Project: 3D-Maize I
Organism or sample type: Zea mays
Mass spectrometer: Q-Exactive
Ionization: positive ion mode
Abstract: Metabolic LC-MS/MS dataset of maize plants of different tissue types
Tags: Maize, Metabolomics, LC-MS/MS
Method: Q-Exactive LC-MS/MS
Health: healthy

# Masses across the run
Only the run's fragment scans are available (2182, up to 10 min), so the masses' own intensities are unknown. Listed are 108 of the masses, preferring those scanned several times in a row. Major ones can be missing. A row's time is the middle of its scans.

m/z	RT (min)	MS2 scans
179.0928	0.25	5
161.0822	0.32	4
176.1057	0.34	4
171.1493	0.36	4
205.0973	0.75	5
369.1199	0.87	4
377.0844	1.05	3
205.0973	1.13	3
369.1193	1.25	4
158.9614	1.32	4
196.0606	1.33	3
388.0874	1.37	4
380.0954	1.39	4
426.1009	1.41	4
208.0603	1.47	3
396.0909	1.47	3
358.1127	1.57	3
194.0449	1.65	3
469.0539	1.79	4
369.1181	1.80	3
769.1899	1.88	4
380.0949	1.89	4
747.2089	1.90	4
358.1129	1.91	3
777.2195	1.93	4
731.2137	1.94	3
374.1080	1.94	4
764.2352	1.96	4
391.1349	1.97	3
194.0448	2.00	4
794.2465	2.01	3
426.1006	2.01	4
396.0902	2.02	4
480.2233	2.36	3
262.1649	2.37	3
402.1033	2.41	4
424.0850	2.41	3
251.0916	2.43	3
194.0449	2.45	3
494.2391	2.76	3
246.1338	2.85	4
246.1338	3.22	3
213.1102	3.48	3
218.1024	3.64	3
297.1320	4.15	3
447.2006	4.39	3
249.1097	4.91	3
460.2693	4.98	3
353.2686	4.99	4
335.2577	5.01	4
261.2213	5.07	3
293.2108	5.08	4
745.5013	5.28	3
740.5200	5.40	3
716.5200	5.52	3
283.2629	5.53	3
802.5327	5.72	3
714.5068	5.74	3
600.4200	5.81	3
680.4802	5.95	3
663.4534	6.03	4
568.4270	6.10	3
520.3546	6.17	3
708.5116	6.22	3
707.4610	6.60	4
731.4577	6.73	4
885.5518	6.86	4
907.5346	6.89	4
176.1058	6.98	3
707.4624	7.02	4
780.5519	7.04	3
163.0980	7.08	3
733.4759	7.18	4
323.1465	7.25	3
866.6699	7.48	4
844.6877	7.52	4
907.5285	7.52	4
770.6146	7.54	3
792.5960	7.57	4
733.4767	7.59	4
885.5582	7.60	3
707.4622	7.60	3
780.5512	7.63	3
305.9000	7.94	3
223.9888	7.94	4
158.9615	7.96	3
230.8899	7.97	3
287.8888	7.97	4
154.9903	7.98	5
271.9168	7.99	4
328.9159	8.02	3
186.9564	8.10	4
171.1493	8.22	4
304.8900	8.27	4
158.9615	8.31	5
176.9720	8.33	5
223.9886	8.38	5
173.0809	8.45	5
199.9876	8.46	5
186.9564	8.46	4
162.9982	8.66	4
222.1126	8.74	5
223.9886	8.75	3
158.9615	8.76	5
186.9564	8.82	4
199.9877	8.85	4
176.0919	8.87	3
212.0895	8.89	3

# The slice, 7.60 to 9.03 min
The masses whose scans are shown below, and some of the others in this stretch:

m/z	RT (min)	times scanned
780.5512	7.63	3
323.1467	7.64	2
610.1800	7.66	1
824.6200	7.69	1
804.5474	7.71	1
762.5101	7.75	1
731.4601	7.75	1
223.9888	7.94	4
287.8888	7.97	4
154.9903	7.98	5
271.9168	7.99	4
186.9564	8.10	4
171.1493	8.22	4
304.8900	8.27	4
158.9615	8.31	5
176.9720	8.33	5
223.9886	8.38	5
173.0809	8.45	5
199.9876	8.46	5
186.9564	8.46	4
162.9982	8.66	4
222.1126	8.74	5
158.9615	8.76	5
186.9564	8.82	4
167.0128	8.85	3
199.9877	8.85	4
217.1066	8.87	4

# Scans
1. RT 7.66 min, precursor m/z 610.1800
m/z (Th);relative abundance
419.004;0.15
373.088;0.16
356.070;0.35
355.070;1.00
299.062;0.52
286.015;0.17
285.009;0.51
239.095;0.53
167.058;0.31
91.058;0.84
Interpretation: Likely siloxane background ion.

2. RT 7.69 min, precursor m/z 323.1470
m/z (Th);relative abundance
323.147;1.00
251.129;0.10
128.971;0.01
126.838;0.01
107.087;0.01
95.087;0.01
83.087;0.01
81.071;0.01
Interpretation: Ion formula probably C15H24NaO6+. A better scan would help confirm this.

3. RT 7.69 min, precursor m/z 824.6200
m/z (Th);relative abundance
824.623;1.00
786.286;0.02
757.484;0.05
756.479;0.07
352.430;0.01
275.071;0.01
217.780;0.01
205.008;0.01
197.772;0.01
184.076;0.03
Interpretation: Ion formula probably C47H87NO8P+. A better scan would help confirm this.

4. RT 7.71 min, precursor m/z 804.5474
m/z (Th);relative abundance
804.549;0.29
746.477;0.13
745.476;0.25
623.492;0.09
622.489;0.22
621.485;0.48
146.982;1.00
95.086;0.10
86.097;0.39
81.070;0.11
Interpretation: Mass differences fit C3H9N to 745.476. Fragments with one fitting formula: 95.086 C7H11+, 86.097 C5H12N+, 81.070 C6H9+. No formula scored well. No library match.

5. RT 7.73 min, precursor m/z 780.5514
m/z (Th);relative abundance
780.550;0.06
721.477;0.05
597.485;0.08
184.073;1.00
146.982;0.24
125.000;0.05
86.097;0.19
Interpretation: Probably PC 36:5, C44H78NO8P, as [M+H]+.

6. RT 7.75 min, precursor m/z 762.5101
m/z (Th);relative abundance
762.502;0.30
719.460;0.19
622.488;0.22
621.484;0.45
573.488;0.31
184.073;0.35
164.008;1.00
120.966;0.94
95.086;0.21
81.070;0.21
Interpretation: Fragments with one fitting formula: 95.086 C7H11+, 81.070 C6H9+. No formula scored well. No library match.

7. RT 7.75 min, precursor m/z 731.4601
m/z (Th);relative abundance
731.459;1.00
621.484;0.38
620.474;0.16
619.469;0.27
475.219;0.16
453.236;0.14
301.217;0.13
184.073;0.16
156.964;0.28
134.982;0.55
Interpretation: No formula scored well. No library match.

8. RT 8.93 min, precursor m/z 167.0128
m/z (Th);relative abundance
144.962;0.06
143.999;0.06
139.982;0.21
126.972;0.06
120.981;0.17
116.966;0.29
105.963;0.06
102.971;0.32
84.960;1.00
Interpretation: Likely inorganic or metal-containing ion.

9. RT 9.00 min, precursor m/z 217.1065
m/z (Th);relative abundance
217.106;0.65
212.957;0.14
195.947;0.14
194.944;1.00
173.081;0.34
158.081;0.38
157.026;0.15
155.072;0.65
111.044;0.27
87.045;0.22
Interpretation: Fragments with one fitting formula: 158.081 C7H12NO3+, 111.044 C6H7O2+. No formula scored well. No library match.

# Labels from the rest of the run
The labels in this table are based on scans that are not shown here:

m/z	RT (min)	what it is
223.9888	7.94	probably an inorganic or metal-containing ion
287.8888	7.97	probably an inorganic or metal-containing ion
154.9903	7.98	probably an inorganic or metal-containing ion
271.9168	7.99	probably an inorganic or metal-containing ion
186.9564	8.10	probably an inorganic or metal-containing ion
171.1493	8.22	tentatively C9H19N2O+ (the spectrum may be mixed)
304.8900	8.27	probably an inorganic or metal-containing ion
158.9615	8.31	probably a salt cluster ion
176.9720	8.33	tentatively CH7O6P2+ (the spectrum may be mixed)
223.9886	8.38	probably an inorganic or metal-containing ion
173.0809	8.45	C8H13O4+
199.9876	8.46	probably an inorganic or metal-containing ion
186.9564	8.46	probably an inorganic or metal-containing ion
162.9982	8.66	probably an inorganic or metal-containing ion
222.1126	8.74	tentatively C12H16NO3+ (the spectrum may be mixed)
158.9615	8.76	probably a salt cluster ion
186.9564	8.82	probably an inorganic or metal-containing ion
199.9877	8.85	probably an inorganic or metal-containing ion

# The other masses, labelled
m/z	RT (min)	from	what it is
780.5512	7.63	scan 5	likely PC 36:5, C44H78NO8P [M+H]+
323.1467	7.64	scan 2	tentatively C15H24NaO6+
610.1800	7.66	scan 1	probably a siloxane background ion
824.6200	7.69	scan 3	tentatively C47H87NO8P+
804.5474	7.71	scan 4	unknown
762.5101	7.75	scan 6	unknown
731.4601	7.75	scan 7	unknown
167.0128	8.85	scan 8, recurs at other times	probably an inorganic or metal-containing ion (perhaps background, or a peak's tail)
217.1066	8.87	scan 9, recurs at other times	unknown (perhaps background, or a peak's tail)